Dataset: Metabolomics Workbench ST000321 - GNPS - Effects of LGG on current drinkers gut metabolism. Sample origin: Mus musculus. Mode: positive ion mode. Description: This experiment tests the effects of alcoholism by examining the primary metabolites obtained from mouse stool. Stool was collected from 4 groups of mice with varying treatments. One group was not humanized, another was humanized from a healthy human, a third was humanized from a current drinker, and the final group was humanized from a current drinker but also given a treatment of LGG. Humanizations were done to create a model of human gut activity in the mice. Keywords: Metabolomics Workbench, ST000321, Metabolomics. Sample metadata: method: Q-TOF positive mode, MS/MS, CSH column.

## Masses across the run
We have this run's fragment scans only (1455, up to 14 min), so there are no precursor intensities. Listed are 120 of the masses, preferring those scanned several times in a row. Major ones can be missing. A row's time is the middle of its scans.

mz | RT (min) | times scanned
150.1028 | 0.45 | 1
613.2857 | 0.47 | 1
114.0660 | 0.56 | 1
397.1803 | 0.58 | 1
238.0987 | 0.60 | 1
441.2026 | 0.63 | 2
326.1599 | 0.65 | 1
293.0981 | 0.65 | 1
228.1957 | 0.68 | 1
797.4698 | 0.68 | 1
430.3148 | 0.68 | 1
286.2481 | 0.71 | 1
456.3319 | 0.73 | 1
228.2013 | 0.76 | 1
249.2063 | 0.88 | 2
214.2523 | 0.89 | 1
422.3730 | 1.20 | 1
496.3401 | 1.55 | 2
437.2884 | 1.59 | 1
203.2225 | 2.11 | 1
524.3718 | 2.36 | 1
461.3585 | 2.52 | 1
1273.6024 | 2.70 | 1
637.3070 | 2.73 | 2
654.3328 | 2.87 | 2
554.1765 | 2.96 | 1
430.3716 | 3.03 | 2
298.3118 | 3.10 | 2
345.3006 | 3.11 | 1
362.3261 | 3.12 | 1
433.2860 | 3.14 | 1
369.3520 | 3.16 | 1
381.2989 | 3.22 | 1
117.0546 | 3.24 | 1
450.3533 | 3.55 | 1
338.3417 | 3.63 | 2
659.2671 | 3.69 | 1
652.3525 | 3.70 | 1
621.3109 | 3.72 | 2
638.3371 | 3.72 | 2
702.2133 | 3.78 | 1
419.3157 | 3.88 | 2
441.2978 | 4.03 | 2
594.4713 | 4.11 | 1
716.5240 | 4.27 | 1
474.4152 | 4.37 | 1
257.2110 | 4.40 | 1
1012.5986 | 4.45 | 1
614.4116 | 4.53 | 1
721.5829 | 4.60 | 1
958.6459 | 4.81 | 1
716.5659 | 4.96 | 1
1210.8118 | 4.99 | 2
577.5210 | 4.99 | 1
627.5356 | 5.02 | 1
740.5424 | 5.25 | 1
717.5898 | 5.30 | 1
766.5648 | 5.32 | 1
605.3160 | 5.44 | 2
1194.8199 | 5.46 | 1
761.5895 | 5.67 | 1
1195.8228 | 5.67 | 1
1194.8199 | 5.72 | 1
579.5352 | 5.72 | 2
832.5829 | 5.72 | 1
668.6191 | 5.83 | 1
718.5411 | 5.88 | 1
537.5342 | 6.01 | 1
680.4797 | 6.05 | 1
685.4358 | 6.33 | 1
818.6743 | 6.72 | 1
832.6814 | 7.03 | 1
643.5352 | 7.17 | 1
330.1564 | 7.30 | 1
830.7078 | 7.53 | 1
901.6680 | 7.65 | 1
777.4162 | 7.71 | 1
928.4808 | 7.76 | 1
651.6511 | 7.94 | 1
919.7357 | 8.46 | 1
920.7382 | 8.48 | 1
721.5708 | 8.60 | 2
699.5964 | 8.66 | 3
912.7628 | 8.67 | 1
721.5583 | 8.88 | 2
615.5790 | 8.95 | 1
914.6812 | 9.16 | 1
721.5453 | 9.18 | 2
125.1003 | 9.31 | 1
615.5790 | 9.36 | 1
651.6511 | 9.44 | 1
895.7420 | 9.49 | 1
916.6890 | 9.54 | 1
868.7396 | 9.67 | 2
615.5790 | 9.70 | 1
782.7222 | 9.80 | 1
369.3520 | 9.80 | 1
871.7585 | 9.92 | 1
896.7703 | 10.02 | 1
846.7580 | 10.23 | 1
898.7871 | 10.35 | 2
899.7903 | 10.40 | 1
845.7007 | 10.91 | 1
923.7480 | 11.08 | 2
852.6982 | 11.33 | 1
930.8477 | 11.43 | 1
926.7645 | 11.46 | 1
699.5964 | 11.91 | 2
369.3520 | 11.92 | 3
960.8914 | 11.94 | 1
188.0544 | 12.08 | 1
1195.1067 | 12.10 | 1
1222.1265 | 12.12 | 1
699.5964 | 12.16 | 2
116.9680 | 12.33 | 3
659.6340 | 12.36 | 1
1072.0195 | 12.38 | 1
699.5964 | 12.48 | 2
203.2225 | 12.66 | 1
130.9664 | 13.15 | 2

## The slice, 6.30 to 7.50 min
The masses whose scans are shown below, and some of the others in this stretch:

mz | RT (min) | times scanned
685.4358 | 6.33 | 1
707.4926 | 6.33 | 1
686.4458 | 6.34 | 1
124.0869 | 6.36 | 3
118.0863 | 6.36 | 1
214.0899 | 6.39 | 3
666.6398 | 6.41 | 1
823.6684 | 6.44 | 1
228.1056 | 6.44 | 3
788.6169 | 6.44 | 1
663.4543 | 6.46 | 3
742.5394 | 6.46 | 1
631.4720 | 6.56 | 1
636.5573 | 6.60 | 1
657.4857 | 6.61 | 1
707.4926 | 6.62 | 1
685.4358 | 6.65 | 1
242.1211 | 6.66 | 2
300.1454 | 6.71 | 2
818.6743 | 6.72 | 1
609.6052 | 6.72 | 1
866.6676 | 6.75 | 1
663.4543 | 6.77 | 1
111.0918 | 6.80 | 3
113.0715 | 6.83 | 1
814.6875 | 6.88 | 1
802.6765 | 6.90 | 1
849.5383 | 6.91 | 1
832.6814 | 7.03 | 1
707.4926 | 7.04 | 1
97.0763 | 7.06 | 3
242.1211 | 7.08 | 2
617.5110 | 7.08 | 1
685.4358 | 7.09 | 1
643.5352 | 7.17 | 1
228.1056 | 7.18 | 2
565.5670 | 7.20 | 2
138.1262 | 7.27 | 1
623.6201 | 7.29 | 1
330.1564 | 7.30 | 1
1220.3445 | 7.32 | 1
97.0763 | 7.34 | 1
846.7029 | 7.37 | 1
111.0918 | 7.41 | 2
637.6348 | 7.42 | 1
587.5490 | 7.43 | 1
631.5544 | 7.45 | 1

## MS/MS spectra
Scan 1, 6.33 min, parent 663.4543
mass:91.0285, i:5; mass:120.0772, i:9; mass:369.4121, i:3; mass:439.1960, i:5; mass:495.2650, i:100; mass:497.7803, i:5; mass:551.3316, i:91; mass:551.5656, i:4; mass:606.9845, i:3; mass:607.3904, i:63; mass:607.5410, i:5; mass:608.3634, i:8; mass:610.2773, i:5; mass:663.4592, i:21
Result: Composition C42H64O4P+; not identified further. A better scan would help confirm this.

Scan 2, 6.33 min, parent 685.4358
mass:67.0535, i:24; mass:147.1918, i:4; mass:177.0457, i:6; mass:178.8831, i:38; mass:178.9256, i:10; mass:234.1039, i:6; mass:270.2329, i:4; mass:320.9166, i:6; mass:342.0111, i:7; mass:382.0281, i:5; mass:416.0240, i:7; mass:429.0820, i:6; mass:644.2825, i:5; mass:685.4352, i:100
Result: Composition C42H63NaO4P+; not identified further. This ion alone may not settle the call.

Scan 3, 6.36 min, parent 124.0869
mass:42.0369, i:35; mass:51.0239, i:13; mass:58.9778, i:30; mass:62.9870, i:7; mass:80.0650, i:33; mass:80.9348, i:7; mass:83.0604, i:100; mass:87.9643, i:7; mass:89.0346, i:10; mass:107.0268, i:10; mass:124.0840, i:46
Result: Composition C6H10N3+; not identified further. A better scan would help confirm this.

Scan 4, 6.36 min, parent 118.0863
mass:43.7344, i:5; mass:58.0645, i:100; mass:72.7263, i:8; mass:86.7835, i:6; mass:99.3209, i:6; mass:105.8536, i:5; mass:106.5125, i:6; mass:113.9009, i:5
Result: Composition C5H12NO2+; not identified further. Confidence 1.00.
Assigned peaks: m/z 58.0645 C3H8N+ (C2H4O2 lost)

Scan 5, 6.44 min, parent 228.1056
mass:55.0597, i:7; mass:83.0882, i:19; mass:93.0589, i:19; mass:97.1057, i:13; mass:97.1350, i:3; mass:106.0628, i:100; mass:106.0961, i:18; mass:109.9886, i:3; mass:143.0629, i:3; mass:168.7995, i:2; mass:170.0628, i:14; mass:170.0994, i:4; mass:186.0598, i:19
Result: Ion formula probably C11H18NO2S+. A better scan would help confirm this. Much of the strong signal is not assigned to this ion.

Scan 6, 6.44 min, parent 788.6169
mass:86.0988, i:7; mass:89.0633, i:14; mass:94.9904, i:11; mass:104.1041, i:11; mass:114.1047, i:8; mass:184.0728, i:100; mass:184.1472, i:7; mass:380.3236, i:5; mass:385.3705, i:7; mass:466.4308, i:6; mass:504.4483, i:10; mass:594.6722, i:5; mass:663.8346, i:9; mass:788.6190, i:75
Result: phosphatidylcholine; PC 36:1; C44H86NO8P; [M+H]+.
Assigned peaks: m/z 184.0728 C5H15NO4P+ | m/z 788.6190 C44H87NO8P+ (precursor)

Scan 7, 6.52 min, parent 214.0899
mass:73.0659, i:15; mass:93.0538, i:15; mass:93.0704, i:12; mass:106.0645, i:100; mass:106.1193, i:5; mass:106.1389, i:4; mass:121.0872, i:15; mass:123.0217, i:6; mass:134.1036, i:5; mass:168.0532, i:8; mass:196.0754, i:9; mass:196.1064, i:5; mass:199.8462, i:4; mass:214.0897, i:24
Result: C10H16NO2S+; most likely C10H15NO2S as [M+H]+. No structure assigned. Confidence 0.75.
Assigned peaks: m/z 93.0704 C7H9+ (C3H7NO2S lost) | m/z 106.0645 C7H8N+ (C3H8O2S lost) | m/z 121.0872 C8H11N+• | m/z 214.0897 C10H16NO2S+ (precursor)

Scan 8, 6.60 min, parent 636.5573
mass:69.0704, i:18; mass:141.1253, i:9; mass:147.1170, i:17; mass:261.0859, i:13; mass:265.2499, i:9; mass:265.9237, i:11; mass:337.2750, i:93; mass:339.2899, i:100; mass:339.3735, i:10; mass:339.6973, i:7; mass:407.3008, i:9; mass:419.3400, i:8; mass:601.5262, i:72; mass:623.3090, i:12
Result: Composition C39H74NO5+; not identified further. Confidence 0.99. Likely class: Glycerolipids.
Assigned peaks: m/z 69.0704 C5H9+ | m/z 147.1170 C11H15+ | m/z 337.2750 C24H35N+• | m/z 339.2899 C24H37N+•

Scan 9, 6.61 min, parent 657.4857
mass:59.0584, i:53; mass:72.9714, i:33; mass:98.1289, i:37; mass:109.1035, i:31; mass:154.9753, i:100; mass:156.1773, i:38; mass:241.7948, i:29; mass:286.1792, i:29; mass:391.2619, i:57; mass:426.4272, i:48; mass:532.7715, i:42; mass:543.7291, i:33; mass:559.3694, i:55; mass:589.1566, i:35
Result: Composition C39H70KO5+; not identified further. This ion alone may not settle the call. Much of the strong signal is not assigned to this ion.

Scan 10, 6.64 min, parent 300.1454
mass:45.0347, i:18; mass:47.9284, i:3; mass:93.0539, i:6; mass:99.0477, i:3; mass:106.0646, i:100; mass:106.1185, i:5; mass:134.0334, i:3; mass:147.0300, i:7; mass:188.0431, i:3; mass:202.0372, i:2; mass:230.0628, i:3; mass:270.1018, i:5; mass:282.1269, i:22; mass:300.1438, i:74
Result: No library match. No confident formula. Low-mass fragments fit 106.0646 C7H8N+, 93.0539 C3H9O3+.

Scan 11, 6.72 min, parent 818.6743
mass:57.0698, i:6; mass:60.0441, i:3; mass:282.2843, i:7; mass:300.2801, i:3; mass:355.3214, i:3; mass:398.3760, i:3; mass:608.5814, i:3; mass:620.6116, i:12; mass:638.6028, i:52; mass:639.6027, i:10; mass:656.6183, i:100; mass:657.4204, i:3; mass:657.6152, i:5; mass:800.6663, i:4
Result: Composition C46H92NO10+; not identified further.

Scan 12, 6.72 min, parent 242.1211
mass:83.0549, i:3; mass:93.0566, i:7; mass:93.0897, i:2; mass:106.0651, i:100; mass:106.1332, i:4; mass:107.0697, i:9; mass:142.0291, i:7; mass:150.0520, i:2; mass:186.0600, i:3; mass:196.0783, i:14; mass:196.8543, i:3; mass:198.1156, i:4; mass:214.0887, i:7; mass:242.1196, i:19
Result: C12H20NO2S+; most likely C12H19NO2S as [M+H]+. No structure assigned. A better scan would help confirm this. Confidence 0.90.
Assigned peaks: m/z 106.0651 C7H8N+ (C5H12O2S lost) | m/z 196.0783 C10H14NOS+ (C2H6O lost) | m/z 214.0887 C10H16NO2S+ (C2H4 lost) | m/z 242.1196 C12H20NO2S+ (precursor)

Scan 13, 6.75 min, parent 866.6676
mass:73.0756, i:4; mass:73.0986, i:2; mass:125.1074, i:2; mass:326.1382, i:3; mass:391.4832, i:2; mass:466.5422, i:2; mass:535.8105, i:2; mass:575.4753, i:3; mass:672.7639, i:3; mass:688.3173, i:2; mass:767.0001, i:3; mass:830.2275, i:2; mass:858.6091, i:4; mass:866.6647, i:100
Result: Ion formula probably C48H93NNaO10+. This ion alone may not settle the call.

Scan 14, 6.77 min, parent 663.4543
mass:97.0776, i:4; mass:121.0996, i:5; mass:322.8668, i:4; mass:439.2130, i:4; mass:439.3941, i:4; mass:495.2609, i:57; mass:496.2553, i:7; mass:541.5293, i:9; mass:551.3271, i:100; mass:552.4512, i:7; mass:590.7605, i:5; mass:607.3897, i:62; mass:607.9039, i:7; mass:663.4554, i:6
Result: Likely Tris(2,4-di-tert-butylphenyl)phosphate, CC(C)(C)c1ccc(OP(=O)(Oc2ccc(C(C)(C)C)cc2C(C)(C)C)Oc2ccc(C(C)(C)C)cc2C(C)(C)C)c(C(C)(C)C)c1 or a close isomer (C42H63O4P, [M+H]+). A better scan would help confirm this. Confidence 0.71.
Possible structures for C42H63O4P [M+H]+ (probability): Tris(2,4-di-tert-butylphenyl)phosphate, CC(C)(C)c1ccc(OP(=O)(Oc2ccc(C(C)(C)C)cc2C(C)(C)C)Oc2ccc(C(C)(C)C)cc2C(C)(C)C)c(C(C)(C)C)c1, p=0.42 | tris(2,5-ditert-butylphenyl) phosphate, CC(C)(C)c1ccc(C(C)(C)C)c(OP(=O)(Oc2cc(C(C)(C)C)ccc2C(C)(C)C)Oc2cc(C(C)(C)C)ccc2C(C)(C)C)c1, p=0.03 | something else, p=0.55
Assigned peaks: m/z 551.3271 C34H48O4P+ (C8H16 lost) | m/z 607.3897 C38H56O4P+ (C4H8 lost) | m/z 663.4554 C42H64O4P+ (precursor)

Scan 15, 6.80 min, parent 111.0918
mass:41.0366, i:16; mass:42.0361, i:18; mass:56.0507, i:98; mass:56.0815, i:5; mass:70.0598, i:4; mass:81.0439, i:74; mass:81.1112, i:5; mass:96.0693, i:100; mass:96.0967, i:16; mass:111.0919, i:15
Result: Composition C6H11N2+; not identified further.

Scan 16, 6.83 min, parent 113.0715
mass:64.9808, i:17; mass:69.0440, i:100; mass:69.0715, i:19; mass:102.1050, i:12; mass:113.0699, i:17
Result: Tentatively OCCn1ccnc1 (C5H8N2O, [M+H]+). A better scan would help confirm this. Confidence 0.62.
Possible structures for C5H8N2O [M+H]+ (probability): OCCn1ccnc1, p=0.62 | something else, p=0.38
Assigned peaks: m/z 69.0440 C3H5N2+ (C2H4O lost) | m/z 113.0699 C5H9N2O+ (precursor)

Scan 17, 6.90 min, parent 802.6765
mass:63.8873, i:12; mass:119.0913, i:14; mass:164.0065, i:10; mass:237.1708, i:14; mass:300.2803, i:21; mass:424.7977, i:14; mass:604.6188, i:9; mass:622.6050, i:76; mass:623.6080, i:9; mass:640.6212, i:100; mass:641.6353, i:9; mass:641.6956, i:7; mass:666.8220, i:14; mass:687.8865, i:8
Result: Likely the lipid HexCer 40:0;O3 (C46H91NO9, [M+H]+). A better scan would help confirm this. Confidence 0.73.
Assigned peaks: m/z 237.1708 C14H23NO2+• | m/z 300.2803 C22H36+• | m/z 640.6212 C40H82NO4+ (C6H10O5 lost)

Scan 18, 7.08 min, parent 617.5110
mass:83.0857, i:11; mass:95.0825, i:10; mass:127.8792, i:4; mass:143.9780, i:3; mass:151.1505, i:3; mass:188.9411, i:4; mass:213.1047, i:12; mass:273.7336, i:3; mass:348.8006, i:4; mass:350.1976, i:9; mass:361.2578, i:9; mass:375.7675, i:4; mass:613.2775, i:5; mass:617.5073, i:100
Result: Ion formula probably C37H70NaO5+. This ion alone may not settle the call.

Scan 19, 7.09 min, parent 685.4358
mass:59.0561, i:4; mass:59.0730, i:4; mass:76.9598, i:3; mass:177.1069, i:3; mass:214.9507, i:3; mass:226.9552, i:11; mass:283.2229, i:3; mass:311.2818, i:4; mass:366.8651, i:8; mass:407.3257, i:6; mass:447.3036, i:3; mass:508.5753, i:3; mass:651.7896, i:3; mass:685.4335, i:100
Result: Composition C42H63NaO4P+; not identified further. This ion alone may not settle the call.

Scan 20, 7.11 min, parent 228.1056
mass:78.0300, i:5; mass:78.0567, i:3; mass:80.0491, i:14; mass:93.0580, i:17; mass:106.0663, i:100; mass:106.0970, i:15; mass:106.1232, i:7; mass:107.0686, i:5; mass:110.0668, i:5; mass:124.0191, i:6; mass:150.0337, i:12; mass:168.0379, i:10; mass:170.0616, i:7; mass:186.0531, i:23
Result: Ion formula probably C11H18NO2S+. A better scan would help confirm this.

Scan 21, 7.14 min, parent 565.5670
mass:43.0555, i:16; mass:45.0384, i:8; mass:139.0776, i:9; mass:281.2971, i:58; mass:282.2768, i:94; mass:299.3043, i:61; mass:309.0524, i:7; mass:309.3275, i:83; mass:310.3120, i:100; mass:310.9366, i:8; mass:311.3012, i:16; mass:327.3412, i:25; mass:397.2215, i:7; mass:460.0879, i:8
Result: Composition C36H73N2O2+; not identified further. A better scan would help confirm this.

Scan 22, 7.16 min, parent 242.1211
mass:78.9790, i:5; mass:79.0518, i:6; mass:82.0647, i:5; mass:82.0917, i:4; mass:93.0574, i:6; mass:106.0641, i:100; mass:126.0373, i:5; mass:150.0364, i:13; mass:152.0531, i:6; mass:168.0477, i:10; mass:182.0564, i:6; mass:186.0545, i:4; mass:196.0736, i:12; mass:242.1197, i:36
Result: C12H20NO2S+; most likely C12H19NO2S as [M+H]+. No structure assigned. A better scan would help confirm this. Confidence 0.90.
Assigned peaks: m/z 82.0647 C5H8N+ (C7H12O2S lost) | m/z 106.0641 C7H8N+ (C5H12O2S lost) | m/z 126.0373 C6H8NS+ (C6H12O2 lost) | m/z 152.0531 C8H10NS+ (C4H10O2 lost) | m/z 168.0477 C8H10NOS+ (C4H10O lost) | m/z 242.1197 C12H20NO2S+ (precursor)

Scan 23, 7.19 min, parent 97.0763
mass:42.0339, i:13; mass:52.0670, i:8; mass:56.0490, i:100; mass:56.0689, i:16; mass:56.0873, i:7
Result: Composition C5H9N2+; not identified further. Confidence 0.98.
Assigned peaks: m/z 42.0339 C2H4N+ (C3H5N lost) | m/z 56.0490 C3H6N+ (C2H3N lost)

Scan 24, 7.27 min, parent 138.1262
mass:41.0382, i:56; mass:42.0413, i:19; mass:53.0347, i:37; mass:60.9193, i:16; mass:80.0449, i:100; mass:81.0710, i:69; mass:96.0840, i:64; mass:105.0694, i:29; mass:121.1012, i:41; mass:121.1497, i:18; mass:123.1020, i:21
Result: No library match. No confident formula. Low-mass fragments fit 41.0382 C3H5+.

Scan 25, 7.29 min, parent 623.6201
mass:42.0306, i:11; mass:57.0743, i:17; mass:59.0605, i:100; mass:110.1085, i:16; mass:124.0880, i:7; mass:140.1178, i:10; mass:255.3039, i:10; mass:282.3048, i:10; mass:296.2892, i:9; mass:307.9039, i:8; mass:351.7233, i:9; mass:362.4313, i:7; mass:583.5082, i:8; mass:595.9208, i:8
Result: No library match. No confident formula. Low-mass fragments fit 140.1178 C7H14N3+, 59.0605 C2H7N2+.

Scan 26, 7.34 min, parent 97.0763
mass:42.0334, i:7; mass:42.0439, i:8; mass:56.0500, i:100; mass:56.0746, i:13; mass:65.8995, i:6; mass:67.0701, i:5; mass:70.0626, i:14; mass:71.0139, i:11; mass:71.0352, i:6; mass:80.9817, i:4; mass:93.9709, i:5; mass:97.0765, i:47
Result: Composition C5H9N2+; not identified further. A better scan would help confirm this. Confidence 0.98.
Assigned peaks: m/z 42.0334 C2H4N+ (C3H5N lost) | m/z 56.0500 C3H6N+ (C2H3N lost) | m/z 97.0765 C5H9N2+ (precursor)

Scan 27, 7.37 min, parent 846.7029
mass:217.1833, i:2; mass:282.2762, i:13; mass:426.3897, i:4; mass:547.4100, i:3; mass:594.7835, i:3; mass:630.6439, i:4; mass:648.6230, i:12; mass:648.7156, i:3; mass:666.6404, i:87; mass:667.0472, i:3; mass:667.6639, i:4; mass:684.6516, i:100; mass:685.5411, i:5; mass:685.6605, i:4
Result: Composition C48H96NO10+; not identified further. A better scan would help confirm this.

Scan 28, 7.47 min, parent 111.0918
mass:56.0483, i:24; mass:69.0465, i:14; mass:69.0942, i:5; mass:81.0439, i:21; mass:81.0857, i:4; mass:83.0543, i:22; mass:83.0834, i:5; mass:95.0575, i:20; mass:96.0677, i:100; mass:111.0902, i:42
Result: Composition C6H11N2+; not identified further. Confidence 1.00. Likely class: Azoles.
Assigned peaks: m/z 56.0483 C3H6N+ (C3H5N lost) | m/z 81.0439 C4H5N2+ (C2H6 lost) | m/z 111.0902 C6H11N2+ (precursor)

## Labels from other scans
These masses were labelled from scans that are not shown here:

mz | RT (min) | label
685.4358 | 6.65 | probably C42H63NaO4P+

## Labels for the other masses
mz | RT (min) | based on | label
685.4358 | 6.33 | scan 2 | probably C42H63NaO4P+
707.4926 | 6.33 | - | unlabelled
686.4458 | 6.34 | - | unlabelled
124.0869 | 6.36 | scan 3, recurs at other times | probably C6H10N3+ (perhaps background, or a peak's tail)
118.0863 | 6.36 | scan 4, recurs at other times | C5H12NO2+ (perhaps background, or a peak's tail)
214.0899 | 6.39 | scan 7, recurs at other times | probably C10H15NO2S [M+H]+ (perhaps background, or a peak's tail)
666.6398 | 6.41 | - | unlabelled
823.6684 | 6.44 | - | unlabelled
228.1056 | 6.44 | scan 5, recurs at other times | tentatively C11H18NO2S+ (the spectrum may be mixed) (perhaps background, or a peak's tail)
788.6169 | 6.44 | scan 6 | PC 36:1, C44H86NO8P [M+H]+
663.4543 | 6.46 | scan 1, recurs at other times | probably C42H64O4P+ (perhaps background, or a peak's tail)
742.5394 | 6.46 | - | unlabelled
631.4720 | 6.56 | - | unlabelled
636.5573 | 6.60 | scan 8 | C39H74NO5+
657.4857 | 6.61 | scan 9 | probably C39H70KO5+ (the spectrum may be mixed)
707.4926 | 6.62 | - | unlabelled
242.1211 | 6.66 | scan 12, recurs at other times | probably C12H19NO2S [M+H]+ (perhaps background, or a peak's tail)
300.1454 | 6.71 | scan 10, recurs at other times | unlabelled (perhaps background, or a peak's tail)
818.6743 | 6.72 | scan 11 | probably C46H92NO10+
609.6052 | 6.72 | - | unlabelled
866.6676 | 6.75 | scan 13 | tentatively C48H93NNaO10+
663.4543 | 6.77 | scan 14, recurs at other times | likely Tris(2,4-di-tert-butylphenyl)phosphate or an isomer, C42H63O4P [M+H]+, usually a lab contaminant (perhaps background, or a peak's tail)
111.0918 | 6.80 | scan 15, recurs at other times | probably C6H11N2+ (perhaps background, or a peak's tail)
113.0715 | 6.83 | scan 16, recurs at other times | tentatively OCCn1ccnc1, C5H8N2O [M+H]+ (perhaps background, or a peak's tail)
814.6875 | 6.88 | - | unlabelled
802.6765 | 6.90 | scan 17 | likely HexCer 40:0;O3, C46H91NO9 [M+H]+
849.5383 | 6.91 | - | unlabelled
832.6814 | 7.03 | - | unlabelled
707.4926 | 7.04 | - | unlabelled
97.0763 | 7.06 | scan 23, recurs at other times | C5H9N2+ (perhaps background, or a peak's tail)
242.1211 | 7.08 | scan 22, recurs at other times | probably C12H19NO2S [M+H]+ (perhaps background, or a peak's tail)
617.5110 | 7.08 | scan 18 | tentatively C37H70NaO5+
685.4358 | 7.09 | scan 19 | probably C42H63NaO4P+
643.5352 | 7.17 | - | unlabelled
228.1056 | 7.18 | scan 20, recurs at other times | tentatively C11H18NO2S+ (perhaps background, or a peak's tail)
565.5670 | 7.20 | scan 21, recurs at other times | probably C36H73N2O2+ (perhaps background, or a peak's tail)
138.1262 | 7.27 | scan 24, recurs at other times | unlabelled (perhaps background, or a peak's tail)
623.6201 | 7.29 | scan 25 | unlabelled
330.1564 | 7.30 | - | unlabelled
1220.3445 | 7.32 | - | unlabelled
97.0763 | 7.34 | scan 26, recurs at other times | probably C5H9N2+ (perhaps background, or a peak's tail)
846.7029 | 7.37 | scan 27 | probably C48H96NO10+
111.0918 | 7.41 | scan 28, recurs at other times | C6H11N2+ (perhaps background, or a peak's tail)
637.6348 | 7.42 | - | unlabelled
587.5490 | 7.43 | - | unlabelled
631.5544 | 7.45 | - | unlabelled